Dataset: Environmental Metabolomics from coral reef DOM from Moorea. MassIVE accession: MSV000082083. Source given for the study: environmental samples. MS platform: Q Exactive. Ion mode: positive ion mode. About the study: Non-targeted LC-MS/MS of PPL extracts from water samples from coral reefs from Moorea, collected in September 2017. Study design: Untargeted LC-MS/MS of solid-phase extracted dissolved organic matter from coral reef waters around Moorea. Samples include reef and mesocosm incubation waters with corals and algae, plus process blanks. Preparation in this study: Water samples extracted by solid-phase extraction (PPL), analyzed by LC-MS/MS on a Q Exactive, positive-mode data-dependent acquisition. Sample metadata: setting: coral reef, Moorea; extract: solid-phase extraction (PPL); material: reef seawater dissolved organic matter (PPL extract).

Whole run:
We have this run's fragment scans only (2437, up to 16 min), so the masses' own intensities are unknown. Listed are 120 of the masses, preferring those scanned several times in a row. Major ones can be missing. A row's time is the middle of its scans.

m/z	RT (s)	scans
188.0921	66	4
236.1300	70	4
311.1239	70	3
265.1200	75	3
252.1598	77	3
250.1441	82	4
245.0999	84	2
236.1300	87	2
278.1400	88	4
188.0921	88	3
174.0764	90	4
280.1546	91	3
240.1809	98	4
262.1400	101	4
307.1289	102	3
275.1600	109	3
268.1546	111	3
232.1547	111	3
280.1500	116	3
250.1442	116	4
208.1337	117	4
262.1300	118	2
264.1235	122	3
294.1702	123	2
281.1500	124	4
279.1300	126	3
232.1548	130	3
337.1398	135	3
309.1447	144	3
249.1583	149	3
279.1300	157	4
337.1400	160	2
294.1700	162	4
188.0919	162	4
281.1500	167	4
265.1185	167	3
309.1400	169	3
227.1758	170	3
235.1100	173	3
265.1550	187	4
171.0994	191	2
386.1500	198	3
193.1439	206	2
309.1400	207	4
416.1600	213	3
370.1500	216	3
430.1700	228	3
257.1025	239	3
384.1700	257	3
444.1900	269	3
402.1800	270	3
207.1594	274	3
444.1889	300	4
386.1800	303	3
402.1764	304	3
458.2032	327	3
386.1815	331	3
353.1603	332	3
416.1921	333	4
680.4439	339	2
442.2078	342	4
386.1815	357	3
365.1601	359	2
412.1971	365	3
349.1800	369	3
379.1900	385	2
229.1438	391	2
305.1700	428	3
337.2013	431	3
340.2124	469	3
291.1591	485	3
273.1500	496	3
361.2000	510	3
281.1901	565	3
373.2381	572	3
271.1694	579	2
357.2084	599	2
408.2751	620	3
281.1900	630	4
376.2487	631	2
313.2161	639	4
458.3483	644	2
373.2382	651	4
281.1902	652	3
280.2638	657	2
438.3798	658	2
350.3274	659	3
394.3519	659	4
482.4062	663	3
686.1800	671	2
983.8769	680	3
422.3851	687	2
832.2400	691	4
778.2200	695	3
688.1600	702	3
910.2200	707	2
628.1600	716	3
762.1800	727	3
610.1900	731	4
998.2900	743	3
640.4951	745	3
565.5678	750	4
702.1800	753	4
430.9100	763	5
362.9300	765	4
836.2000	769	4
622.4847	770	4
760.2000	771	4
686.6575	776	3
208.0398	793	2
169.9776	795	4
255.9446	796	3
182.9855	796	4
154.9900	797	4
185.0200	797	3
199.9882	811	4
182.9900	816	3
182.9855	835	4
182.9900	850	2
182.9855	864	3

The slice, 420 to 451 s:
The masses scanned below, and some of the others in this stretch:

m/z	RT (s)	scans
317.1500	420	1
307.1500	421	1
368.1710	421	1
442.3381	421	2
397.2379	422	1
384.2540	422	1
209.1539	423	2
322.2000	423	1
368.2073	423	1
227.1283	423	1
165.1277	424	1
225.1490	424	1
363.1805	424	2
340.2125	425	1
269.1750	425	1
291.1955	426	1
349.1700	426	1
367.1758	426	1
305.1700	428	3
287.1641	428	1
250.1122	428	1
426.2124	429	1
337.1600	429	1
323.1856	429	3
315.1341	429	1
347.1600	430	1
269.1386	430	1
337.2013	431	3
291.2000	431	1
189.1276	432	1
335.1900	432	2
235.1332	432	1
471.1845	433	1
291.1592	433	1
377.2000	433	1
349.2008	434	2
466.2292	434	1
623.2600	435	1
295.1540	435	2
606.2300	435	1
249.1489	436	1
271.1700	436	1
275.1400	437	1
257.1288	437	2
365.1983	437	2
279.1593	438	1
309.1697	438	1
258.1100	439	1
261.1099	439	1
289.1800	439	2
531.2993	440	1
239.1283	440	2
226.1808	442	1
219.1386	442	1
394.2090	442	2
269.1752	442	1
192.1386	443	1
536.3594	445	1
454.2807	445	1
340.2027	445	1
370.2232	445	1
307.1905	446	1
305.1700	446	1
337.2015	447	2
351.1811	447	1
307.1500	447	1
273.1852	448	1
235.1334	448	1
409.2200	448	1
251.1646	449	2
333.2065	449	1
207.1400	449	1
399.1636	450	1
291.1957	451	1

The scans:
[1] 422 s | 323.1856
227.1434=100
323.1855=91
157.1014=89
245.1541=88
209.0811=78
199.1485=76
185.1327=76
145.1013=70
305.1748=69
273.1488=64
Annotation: The ion is C18H27O5+.
Peak assignments:
  157.1014 C12H13+
  185.1327 C14H17+
  199.1485 C15H19+
  209.0811 C11H13O4+
  227.1434 C16H19O+
  245.1541 C16H21O2+ (loss of C2H6O3)
  273.1488 C17H21O3+
  305.1748 C18H25O4+ (loss of H2O)
  323.1855 C18H27O5+ (precursor)

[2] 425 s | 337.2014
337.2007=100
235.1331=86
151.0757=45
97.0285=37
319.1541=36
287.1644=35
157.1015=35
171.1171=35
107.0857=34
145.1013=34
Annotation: The ion is C19H29O5+.
Peak assignments:
  97.0285 C5H5O2+
  107.0857 C8H11+
  151.0757 C9H11O2+
  157.1015 C12H13+
  171.1171 C13H15+
  235.1331 C14H19O3+
  287.1644 C18H23O3+
  337.2007 C19H29O5+ (precursor)

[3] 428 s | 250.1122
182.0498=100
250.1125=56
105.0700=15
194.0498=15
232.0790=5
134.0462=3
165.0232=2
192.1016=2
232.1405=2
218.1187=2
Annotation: Tentatively N-(3-methylbut-2-enyl)-2-methylsulfanyl-7H-purin-6-amine, CSc1nc(NCC=C(C)C)c2[nH]cnc2n1 (C11H15N5S, [M+H]+).
Ranked candidates for C11H15N5S [M+H]+:
  N-(3-methylbut-2-enyl)-2-methylsulfanyl-7H-purin-6-amine, CSc1nc(NCC=C(C)C)c2[nH]cnc2n1: 59%
  not listed: 41%
Peak assignments:
  105.0700 C8H9+
  182.0498 C6H8N5S+ (loss of C5H8)
  194.0498 C7H8N5S+ (loss of C4H8)
  250.1125 C11H16N5S+ (precursor)

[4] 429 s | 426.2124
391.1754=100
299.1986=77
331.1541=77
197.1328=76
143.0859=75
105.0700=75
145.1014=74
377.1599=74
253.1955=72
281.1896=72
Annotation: Tentative composition C21H32NO8+.
Peak assignments:
  105.0700 C8H9+
  143.0859 C11H11+
  197.1328 C15H17+
  253.1955 C19H25+
  281.1896 C20H25O+
  331.1541 C19H23O5+
  377.1599 C20H25O7+
  391.1754 C21H27O7+ (loss of H2O + NH3)

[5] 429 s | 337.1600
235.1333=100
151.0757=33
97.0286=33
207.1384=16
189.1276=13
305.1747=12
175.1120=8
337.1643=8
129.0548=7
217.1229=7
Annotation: Fragments with one fitting formula: 151.0757 C9H11O2+, 129.0548 C6H9O3+, 97.0286 C5H5O2+. Formula: undetermined. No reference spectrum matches.

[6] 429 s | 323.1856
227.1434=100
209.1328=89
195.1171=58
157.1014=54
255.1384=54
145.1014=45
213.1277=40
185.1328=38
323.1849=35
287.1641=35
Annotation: C18H27O5+; most likely C18H26O5 as [M+H]+. No structure assigned.
Peak assignments:
  157.1014 C12H13+
  185.1328 C14H17+
  195.1171 C15H15+
  209.1328 C16H17+
  213.1277 C15H17O+
  227.1434 C16H19O+
  255.1384 C17H19O2+
  287.1641 C18H23O3+ (loss of 2 H2O)
  323.1849 C18H27O5+ (precursor)

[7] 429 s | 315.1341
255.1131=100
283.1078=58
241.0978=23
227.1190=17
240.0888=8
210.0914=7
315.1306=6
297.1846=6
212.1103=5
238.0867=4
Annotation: The ion is C17H19N2O4+. May be an in-source fragment.
Peak assignments:
  210.0914 C14H12NO+
  227.1190 C14H15N2O+ (loss of C3H4O3)
  238.0867 C15H12NO2+ (loss of C2H7NO2)
  241.0978 C14H13N2O2+ (loss of C3H6O2)
  255.1131 C15H15N2O2+ (loss of C2H4O2)
  283.1078 C16H15N2O3+ (loss of CH4O)

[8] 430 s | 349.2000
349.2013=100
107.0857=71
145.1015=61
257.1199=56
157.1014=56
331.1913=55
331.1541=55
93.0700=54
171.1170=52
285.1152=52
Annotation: C20H29O5+; most likely C20H28O5 as [M+H]+. No structure assigned. This scan alone may not settle the call.
Peak assignments:
  93.0700 C7H9+
  107.0857 C8H11+
  157.1014 C12H13+
  171.1170 C13H15+
  331.1913 C20H27O4+ (loss of H2O)
  349.2013 C20H29O5+ (precursor)

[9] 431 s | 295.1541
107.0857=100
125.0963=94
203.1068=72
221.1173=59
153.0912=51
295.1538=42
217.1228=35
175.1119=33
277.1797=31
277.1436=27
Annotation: The ion is C16H23O5+.
Peak assignments:
  107.0857 C8H11+
  125.0963 C8H13O+
  153.0912 C9H13O2+
  175.1119 C12H15O+
  203.1068 C13H15O2+ (loss of C3H8O3)
  217.1228 C14H17O2+ (loss of C2H6O3)
  221.1173 C13H17O3+ (loss of C3H6O2)
  277.1436 C16H21O4+ (loss of H2O)
  295.1538 C16H23O5+ (precursor)

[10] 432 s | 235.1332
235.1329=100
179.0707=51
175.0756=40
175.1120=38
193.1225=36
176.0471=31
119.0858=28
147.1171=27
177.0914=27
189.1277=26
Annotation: The ion is C14H19O3+.
Peak assignments:
  119.0858 C9H11+
  147.1171 C11H15+ (loss of C3H4O3)
  175.0756 C11H11O2+ (loss of C3H8O)
  175.1120 C12H15O+ (loss of C2H4O2)
  177.0914 C11H13O2+ (loss of C3H6O)
  179.0707 C10H11O3+ (loss of C4H8)
  189.1277 C13H17O+ (loss of CH2O2)
  193.1225 C12H17O2+ (loss of C2H2O)
  235.1329 C14H19O3+ (precursor)

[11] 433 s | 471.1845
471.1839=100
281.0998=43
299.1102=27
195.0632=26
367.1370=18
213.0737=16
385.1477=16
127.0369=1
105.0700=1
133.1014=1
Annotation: Likely CC(O)CC(=O)OC(C)CC(=O)OC(C)CC(=O)OC(C)CC(=O)OC(C)CC(=O)O (C20H32O11, [M+Na]+). Class: Carboxylic acids and derivatives.
Ranked candidates for C20H32O11 [M+Na]+:
  CC(O)CC(=O)OC(C)CC(=O)OC(C)CC(=O)OC(C)CC(=O)OC(C)CC(=O)O: 78%
  not listed: 22%
Peak assignments:
  195.0632 C8H12NaO4+
  213.0737 C8H14NaO5+
  281.0998 C12H18NaO6+
  299.1102 C12H20NaO7+
  367.1370 C16H24NaO8+
  385.1477 C16H26NaO9+ (loss of C4H6O2)
  471.1839 C20H32NaO11+ (precursor)

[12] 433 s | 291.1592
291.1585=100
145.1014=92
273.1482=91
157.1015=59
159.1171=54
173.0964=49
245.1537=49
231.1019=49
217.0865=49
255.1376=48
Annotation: Level 3: related to the [M+H]+ ion of parthenolide, C=C1C(=O)OC2C1CCC(C)=CCCC1(C)OC21, with +C2H2O (+42.0106 Da). Likely C17H22O4, observed as [M+H]+. The link is tentative.
Peak assignments:
  157.1015 C12H13+
  159.1171 C12H15+
  173.0964 C12H13O+
  217.0865 C13H13O3+ (loss of C4H10O)
  231.1019 C14H15O3+ (loss of C3H8O)
  245.1537 C16H21O2+ (loss of CH2O2)
  255.1376 C17H19O2+ (loss of 2 H2O)
  273.1482 C17H21O3+ (loss of H2O)
  291.1585 C17H23O4+ (precursor)

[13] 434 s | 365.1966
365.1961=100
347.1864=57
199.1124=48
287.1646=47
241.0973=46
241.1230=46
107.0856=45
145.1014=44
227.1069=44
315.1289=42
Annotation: C20H29O6+; most likely C20H28O6 as [M+H]+. No structure assigned.
Ranked candidates for C20H28O6 [M+H]+:
  C=C1C(C(C)C)=CC2(O)C3(C)CC(=O)OC4(C(O)C(C)CCC34O)C12O: 14%
  not listed: 86%
Peak assignments:
  107.0856 C8H11+
  199.1124 C14H15O+
  287.1646 C18H23O3+ (loss of C2H6O3)
  347.1864 C20H27O5+ (loss of H2O)
  365.1961 C20H29O6+ (precursor)

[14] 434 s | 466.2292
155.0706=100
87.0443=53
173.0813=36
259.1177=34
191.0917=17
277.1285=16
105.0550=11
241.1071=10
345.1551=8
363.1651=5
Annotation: Comes out with scan 11, and the two masses fit one molecule, C20H32O11, as [M+Na]+ there and [M+NH4]+ here. Likely CC(O)CC(=O)OC(C)CC(=O)OC(C)CC(=O)OC(C)CC(=O)OC(C)CC(=O)O (C20H32O11, [M+NH4]+).
Ranked candidates for C20H32O11 [M+NH4]+:
  CC(O)CC(=O)OC(C)CC(=O)OC(C)CC(=O)OC(C)CC(=O)OC(C)CC(=O)O: 73%
  not listed: 27%
Peak assignments:
  87.0443 C4H7O2+
  105.0550 C4H9O3+
  155.0706 C8H11O3+
  173.0813 C8H13O4+
  191.0917 C8H15O5+
  241.1071 C12H17O5+
  259.1177 C12H19O6+
  277.1285 C12H21O7+
  345.1551 C16H25O8+
  363.1651 C16H27O9+

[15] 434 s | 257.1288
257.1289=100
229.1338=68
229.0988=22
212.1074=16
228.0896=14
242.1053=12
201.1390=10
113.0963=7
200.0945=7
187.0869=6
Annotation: The ion is C15H17N2O2+.
Peak assignments:
  113.0963 C7H13O+
  187.0869 C11H11N2O+ (loss of C4H6O)
  201.1390 C13H17N2+ (loss of C2O2)
  212.1074 C14H14NO+ (loss of CH3NO)
  228.0896 C13H12N2O2+•
  229.1338 C14H17N2O+ (loss of CO)
  242.1053 C14H14N2O2+•
  257.1289 C15H17N2O2+ (precursor)

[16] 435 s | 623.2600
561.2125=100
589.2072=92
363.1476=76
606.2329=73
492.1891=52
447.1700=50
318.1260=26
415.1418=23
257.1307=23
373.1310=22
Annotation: Precursor loses NH3 to 606.2329. Formula: undetermined. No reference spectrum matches.

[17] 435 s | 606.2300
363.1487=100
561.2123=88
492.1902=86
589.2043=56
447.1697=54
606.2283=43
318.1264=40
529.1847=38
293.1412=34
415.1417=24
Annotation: Precursor loses NH3 to 589.2043. Formula: undetermined. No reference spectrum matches.

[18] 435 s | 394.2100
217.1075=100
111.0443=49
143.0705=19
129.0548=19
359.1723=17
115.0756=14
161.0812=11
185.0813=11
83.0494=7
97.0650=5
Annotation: Precursor loses H2O + NH3 to 359.1723. Fragments with one fitting formula: 161.0812 C7H13O4+, 143.0705 C7H11O3+, 129.0548 C6H9O3+, 115.0756 C6H11O2+, 111.0443 C6H7O2+, 97.0650 C6H9O+, 83.0494 C5H7O+. Formula: undetermined. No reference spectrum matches.

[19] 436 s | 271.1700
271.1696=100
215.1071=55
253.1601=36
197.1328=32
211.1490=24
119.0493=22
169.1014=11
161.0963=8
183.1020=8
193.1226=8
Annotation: The ion is C18H23O2+.
Peak assignments:
  119.0493 C8H7O+
  161.0963 C11H13O+
  169.1014 C13H13+
  193.1226 C12H17O2+ (loss of C6H6)
  197.1328 C15H17+ (loss of C3H6O2)
  211.1490 C16H19+ (loss of C2H4O2)
  215.1071 C14H15O2+ (loss of C4H8)
  253.1601 C18H21O+ (loss of H2O)
  271.1696 C18H23O2+ (precursor)

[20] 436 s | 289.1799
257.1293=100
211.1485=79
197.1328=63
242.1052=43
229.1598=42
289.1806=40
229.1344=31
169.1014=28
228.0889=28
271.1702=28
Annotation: Tentative composition C18H25O3+.
Peak assignments:
  169.1014 C13H13+
  197.1328 C15H17+ (loss of C3H8O3)
  211.1485 C16H19+ (loss of C2H6O3)
  229.1598 C16H21O+ (loss of C2H4O2)
  271.1702 C18H23O2+ (loss of H2O)
  289.1806 C18H25O3+ (precursor)

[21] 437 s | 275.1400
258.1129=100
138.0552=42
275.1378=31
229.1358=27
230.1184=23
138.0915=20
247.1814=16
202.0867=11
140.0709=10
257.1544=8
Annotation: C15H19N2O3+; most likely C15H18N2O3 as [M+H]+. No structure assigned.
Peak assignments:
  138.0552 C7H8NO2+
  138.0915 C8H12NO+
  140.0709 C7H10NO2+
  202.0867 C12H12NO2+ (loss of C3H7NO)
  230.1184 C14H16NO2+ (loss of CH3NO)
  258.1129 C15H16NO3+ (loss of NH3)
  275.1378 C15H19N2O3+ (precursor)

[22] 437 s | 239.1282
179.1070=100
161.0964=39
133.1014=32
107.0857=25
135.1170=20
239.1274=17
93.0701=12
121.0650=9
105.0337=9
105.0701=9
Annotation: Level 3: related to the [M+H]+ ion of Loliolide, CC1(C)CC(O)CC2(C)OC(=O)C=C12, with +C2H2O (+42.0106 Da). So [M+H]+ of C13H18O4. Probably an acetyl group added; the site is not known. Treat the relationship as a lead only.
Peak assignments:
  93.0701 C7H9+
  105.0701 C8H9+
  107.0857 C8H11+
  121.0650 C8H9O+
  133.1014 C10H13+
  135.1170 C10H15+
  161.0964 C11H13O+ (loss of C2H6O3)
  179.1070 C11H15O2+ (loss of C2H4O2)
  239.1274 C13H19O4+ (precursor)

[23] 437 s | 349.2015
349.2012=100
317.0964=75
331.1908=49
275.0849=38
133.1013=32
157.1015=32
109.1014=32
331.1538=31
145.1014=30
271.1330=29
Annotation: C20H29O5+; most likely C20H28O5 as [M+H]+. No structure assigned.
Peak assignments:
  109.1014 C8H13+
  133.1013 C10H13+
  157.1015 C12H13+
  271.1330 C17H19O3+
  331.1908 C20H27O4+ (loss of H2O)
  349.2012 C20H29O5+ (precursor)

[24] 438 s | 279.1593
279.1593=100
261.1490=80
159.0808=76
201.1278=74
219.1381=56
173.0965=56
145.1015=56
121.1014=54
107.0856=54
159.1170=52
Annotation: C16H23O4+; most likely C16H22O4 as [M+H]+. No structure assigned.
Peak assignments:
  107.0856 C8H11+
  121.1014 C9H13+
  159.0808 C11H11O+
  159.1170 C12H15+
  173.0965 C12H13O+
  201.1278 C14H17O+ (loss of C2H6O3)
  219.1381 C14H19O2+ (loss of C2H4O2)
  261.1490 C16H21O3+ (loss of H2O)
  279.1593 C16H23O4+ (precursor)

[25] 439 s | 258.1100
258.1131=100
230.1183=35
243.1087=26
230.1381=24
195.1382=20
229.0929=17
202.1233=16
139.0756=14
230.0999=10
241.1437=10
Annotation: C15H16NO3+; most likely C15H15NO3 as [M+H]+. No structure assigned.

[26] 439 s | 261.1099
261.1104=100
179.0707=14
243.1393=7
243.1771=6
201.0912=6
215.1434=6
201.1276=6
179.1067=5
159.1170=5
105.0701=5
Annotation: Appears at about the same time as scan 22, and the two masses fit one molecule, C13H18O4, as [M+H]+ there and [M+Na]+ here. So this ion is probably C13H18NaO4+.
Peak assignments:
  105.0701 C8H9+
  159.1170 C12H15+
  179.0707 C10H11O3+ (loss of C3H7NaO)
  179.1067 C11H15O2+ (loss of C2H3NaO2)
  201.0912 C13H13O2+
  261.1104 C13H18NaO4+ (precursor)

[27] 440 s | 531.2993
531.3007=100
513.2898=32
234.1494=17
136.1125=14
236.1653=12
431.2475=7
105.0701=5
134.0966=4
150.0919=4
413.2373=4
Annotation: Precursor loses H2O to 513.2898. Fragments with one fitting formula: 150.0919 C9H12NO+, 136.1125 C9H14N+, 134.0966 C9H12N+, 105.0701 C8H9+. Formula: undetermined. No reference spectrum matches.

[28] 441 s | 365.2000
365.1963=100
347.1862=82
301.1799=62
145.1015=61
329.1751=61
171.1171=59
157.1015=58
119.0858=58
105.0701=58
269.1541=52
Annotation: Likely calcium adduct ion: CaC16H36NO3Cl+.

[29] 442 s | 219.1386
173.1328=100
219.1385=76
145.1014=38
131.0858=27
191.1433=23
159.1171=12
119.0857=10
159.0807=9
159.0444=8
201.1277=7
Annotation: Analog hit: parthenolide | C=C1C(=O)OC2C1CCC(C)=CCCC1(C)OC21 | [M+H-H2O]+ | delta -12.0000 | -C. That gives C14H19O2+. Treat the relationship as a lead only.
Peak assignments:
  119.0857 C9H11+
  131.0858 C10H11+ (loss of C4H8O2)
  159.0807 C11H11O+ (loss of C3H8O)
  159.1171 C12H15+ (loss of C2H4O2)
  173.1328 C13H17+ (loss of CH2O2)
  191.1433 C13H19O+ (loss of CO)
  201.1277 C14H17O+ (loss of H2O)
  219.1385 C14H19O2+ (precursor)

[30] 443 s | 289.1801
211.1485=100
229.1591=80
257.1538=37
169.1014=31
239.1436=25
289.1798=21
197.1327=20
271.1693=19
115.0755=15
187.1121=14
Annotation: The ion is C18H25O3+.
Peak assignments:
  115.0755 C6H11O2+
  169.1014 C13H13+
  187.1121 C13H15O+
  197.1327 C15H17+ (loss of C3H8O3)
  211.1485 C16H19+ (loss of C2H6O3)
  229.1591 C16H21O+ (loss of C2H4O2)
  239.1436 C17H19O+
  257.1538 C17H21O2+ (loss of CH4O)
  271.1693 C18H23O2+ (loss of H2O)
  289.1798 C18H25O3+ (precursor)

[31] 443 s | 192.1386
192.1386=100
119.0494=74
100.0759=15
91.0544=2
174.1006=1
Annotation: Tentatively DEET, CCN(CC)C(=O)c1cccc(C)c1 (C12H17NO, [M+H]+).
Ranked candidates for C12H17NO [M+H]+:
  DEET, CCN(CC)C(=O)c1cccc(C)c1: 52%
  not listed: 48%
Peak assignments:
  100.0759 C5H10NO+ (loss of C7H8)
  119.0494 C8H7O+ (loss of C4H11N)
  192.1386 C12H18NO+ (precursor)

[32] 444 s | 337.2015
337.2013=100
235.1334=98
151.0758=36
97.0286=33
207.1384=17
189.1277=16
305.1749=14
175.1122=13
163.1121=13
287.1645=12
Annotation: The ion is C19H29O5+.
Peak assignments:
  97.0286 C5H5O2+
  151.0758 C9H11O2+
  163.1121 C11H15O+
  175.1122 C12H15O+
  189.1277 C13H17O+
  207.1384 C13H19O2+
  235.1334 C14H19O3+
  287.1645 C18H23O3+
  305.1749 C18H25O4+ (loss of CH4O)
  337.2013 C19H29O5+ (precursor)

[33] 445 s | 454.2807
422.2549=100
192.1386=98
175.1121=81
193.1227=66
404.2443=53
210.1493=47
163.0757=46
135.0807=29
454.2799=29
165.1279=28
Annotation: C24H40NO7+; most likely C24H39NO7 as [M+H]+. No structure assigned.
Peak assignments:
  135.0807 C9H11O+
  163.0757 C10H11O2+
  165.1279 C11H17O+
  175.1121 C12H15O+
  192.1386 C12H18NO+
  193.1227 C12H17O2+
  210.1493 C12H20NO2+
  404.2443 C23H34NO5+
  422.2549 C23H36NO6+ (loss of CH4O)
  454.2799 C24H40NO7+ (precursor)

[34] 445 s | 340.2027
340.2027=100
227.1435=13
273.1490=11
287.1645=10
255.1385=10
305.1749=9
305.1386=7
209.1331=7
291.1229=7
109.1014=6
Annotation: Fragments with one fitting formula: 109.1014 C8H13+. Formula: undetermined. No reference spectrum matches.

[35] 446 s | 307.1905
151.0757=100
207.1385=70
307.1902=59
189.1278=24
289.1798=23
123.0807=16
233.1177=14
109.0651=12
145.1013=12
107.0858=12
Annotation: The ion is C18H27O4+.
Peak assignments:
  107.0858 C8H11+
  109.0651 C7H9O+
  123.0807 C8H11O+
  151.0757 C9H11O2+
  189.1278 C13H17O+
  207.1385 C13H19O2+
  233.1177 C14H17O3+ (loss of C4H10O)
  289.1798 C18H25O3+ (loss of H2O)
  307.1902 C18H27O4+ (precursor)

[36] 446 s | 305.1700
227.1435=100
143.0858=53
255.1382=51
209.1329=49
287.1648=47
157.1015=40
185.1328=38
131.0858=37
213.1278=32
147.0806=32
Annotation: Fragments with one fitting formula: 157.1015 C12H13+, 143.0858 C11H11+, 131.0858 C10H11+. Formula: undetermined. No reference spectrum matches.

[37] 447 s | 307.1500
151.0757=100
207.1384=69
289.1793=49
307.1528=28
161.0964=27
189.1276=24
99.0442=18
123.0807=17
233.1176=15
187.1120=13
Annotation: Fragments with one fitting formula: 151.0757 C9H11O2+, 123.0807 C8H11O+, 99.0442 C5H7O2+. Formula: undetermined. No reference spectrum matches.

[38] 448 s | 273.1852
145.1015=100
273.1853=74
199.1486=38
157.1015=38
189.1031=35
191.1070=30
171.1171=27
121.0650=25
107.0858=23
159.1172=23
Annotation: The ion is C18H25O2+.
Peak assignments:
  107.0858 C8H11+
  121.0650 C8H9O+
  157.1015 C12H13+
  159.1172 C12H15+
  171.1171 C13H15+
  191.1070 C12H15O2+ (loss of C6H10)
  199.1486 C15H19+ (loss of C3H6O2)
  273.1853 C18H25O2+ (precursor)

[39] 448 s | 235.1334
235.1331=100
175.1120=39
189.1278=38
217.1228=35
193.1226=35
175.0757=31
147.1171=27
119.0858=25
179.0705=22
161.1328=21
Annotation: The ion is C14H19O3+.
Peak assignments:
  119.0858 C9H11+
  147.1171 C11H15+ (loss of C3H4O3)
  161.1328 C12H17+ (loss of C2H2O3)
  175.0757 C11H11O2+ (loss of C3H8O)
  175.1120 C12H15O+ (loss of C2H4O2)
  179.0705 C10H11O3+ (loss of C4H8)
  189.1278 C13H17O+ (loss of CH2O2)
  193.1226 C12H17O2+ (loss of C2H2O)
  217.1228 C14H17O2+ (loss of H2O)
  235.1331 C14H19O3+ (precursor)

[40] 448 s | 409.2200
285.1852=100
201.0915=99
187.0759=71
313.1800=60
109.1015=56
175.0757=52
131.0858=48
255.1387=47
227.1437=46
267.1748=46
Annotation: Tentative composition C20H34NaO7+. Another ion of the same compound would help confirm this.
Peak assignments:
  109.1015 C8H13+
  131.0858 C10H11+
  175.0757 C11H11O2+
  187.0759 C12H11O2+
  201.0915 C13H13O2+
  255.1387 C17H19O2+
  267.1748 C19H23O+
  285.1852 C19H25O2+
  313.1800 C20H25O3+

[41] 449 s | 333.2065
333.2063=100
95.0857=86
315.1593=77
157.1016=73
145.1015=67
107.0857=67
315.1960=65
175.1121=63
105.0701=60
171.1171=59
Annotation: The ion is C20H29O4+.
Peak assignments:
  95.0857 C7H11+
  105.0701 C8H9+
  107.0857 C8H11+
  157.1016 C12H13+
  171.1171 C13H15+
  175.1121 C12H15O+
  315.1960 C20H27O3+ (loss of H2O)
  333.2063 C20H29O4+ (precursor)

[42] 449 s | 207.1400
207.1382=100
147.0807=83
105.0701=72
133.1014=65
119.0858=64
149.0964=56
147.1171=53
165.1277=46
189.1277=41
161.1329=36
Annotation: Fragments with one fitting formula: 165.1277 C11H17O+, 161.1329 C12H17+, 149.0964 C10H13O+, 147.1171 C11H15+, 133.1014 C10H13+, 119.0858 C9H11+, 105.0701 C8H9+. Formula: undetermined. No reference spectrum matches.

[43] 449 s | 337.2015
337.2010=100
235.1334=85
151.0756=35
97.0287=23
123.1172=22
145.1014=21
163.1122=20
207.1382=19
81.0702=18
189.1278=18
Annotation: The ion is C19H29O5+.
Peak assignments:
  81.0702 C6H9+
  97.0287 C5H5O2+
  123.1172 C9H15+
  151.0756 C9H11O2+
  163.1122 C11H15O+
  189.1278 C13H17O+
  207.1382 C13H19O2+
  235.1334 C14H19O3+
  337.2010 C19H29O5+ (precursor)

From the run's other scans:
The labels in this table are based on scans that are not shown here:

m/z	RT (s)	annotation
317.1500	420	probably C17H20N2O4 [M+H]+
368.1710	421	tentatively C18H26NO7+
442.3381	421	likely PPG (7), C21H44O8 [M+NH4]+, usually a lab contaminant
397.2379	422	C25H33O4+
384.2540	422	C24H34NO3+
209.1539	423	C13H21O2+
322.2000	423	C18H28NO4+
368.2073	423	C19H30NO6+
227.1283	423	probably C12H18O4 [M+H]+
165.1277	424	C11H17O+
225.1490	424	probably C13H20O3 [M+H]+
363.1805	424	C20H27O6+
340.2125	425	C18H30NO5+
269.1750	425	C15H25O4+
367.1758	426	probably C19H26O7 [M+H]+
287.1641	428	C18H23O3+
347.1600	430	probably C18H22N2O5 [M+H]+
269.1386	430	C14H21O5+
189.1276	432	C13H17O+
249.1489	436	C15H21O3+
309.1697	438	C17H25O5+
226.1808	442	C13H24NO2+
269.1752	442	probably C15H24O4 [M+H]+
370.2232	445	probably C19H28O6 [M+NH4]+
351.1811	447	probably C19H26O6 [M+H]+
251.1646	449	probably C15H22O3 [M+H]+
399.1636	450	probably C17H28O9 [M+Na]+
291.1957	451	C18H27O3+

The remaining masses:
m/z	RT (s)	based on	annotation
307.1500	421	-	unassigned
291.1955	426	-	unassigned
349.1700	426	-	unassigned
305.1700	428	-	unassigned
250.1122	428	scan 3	tentatively N-(3-methylbut-2-enyl)-2-methylsulfanyl-7H-purin-6-amine, C11H15N5S [M+H]+
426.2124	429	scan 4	tentatively C21H32NO8+
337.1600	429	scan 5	unassigned
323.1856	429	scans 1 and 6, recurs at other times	probably C18H26O5 [M+H]+ (perhaps background, or a peak's tail)
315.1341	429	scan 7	C17H19N2O4+
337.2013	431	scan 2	C19H29O5+
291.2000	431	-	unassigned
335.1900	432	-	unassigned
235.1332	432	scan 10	C14H19O3+
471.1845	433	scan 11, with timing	probably [M+Na]+ of the molecule that gives 466.2292 (C20H32O11)
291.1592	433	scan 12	probably C17H22O4 [M+H]+
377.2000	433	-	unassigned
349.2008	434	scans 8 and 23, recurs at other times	probably C20H28O5 [M+H]+ (perhaps background, or a peak's tail)
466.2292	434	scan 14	likely CC(O)CC(=O)OC(C)CC(=O)OC(C)CC(=O)OC(C)CC(=O)OC(C)CC(=O)O, C20H32O11 [M+NH4]+
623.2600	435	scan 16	unassigned
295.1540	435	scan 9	C16H23O5+
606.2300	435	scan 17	unassigned
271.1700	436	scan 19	C18H23O2+
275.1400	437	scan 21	probably C15H18N2O3 [M+H]+
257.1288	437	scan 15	C15H17N2O2+
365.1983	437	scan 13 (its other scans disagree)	probably C20H28O6 [M+H]+
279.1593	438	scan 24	probably C16H22O4 [M+H]+
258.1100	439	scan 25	probably C15H15NO3 [M+H]+
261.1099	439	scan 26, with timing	probably [M+Na]+ of the molecule that gives 239.1283 (C13H18O4)
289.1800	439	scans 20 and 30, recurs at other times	tentatively C18H25O3+ (perhaps background, or a peak's tail)
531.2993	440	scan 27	unassigned
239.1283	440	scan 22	probably C13H18O4 [M+H]+
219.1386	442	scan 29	C14H19O2+
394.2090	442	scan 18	unassigned
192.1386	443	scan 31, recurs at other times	tentatively DEET, C12H17NO [M+H]+ (perhaps background, or a peak's tail)
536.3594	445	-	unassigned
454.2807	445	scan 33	probably C24H39NO7 [M+H]+
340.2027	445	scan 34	unassigned
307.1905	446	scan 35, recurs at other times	C18H27O4+ (perhaps background, or a peak's tail)
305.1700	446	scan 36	unassigned
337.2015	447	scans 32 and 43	C19H29O5+
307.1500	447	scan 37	unassigned
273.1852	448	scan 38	C18H25O2+
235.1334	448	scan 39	C14H19O3+
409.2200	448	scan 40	tentatively C20H34NaO7+
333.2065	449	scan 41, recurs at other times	C20H29O4+ (perhaps background, or a peak's tail)
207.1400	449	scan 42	unassigned

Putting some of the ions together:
- At 434 s, 2 masses probably come from one molecule, likely CC(O)CC(=O)OC(C)CC(=O)OC(C)CC(=O)OC(C)CC(=O)OC(C)CC(=O)O (C20H32O11): 466.2292 [M+NH4]+ and 471.1845 [M+Na]+.
- At 440 s, 2 masses probably come from one molecule, C13H18O4: 239.1283 [M+H]+ and 261.1099 [M+Na]+.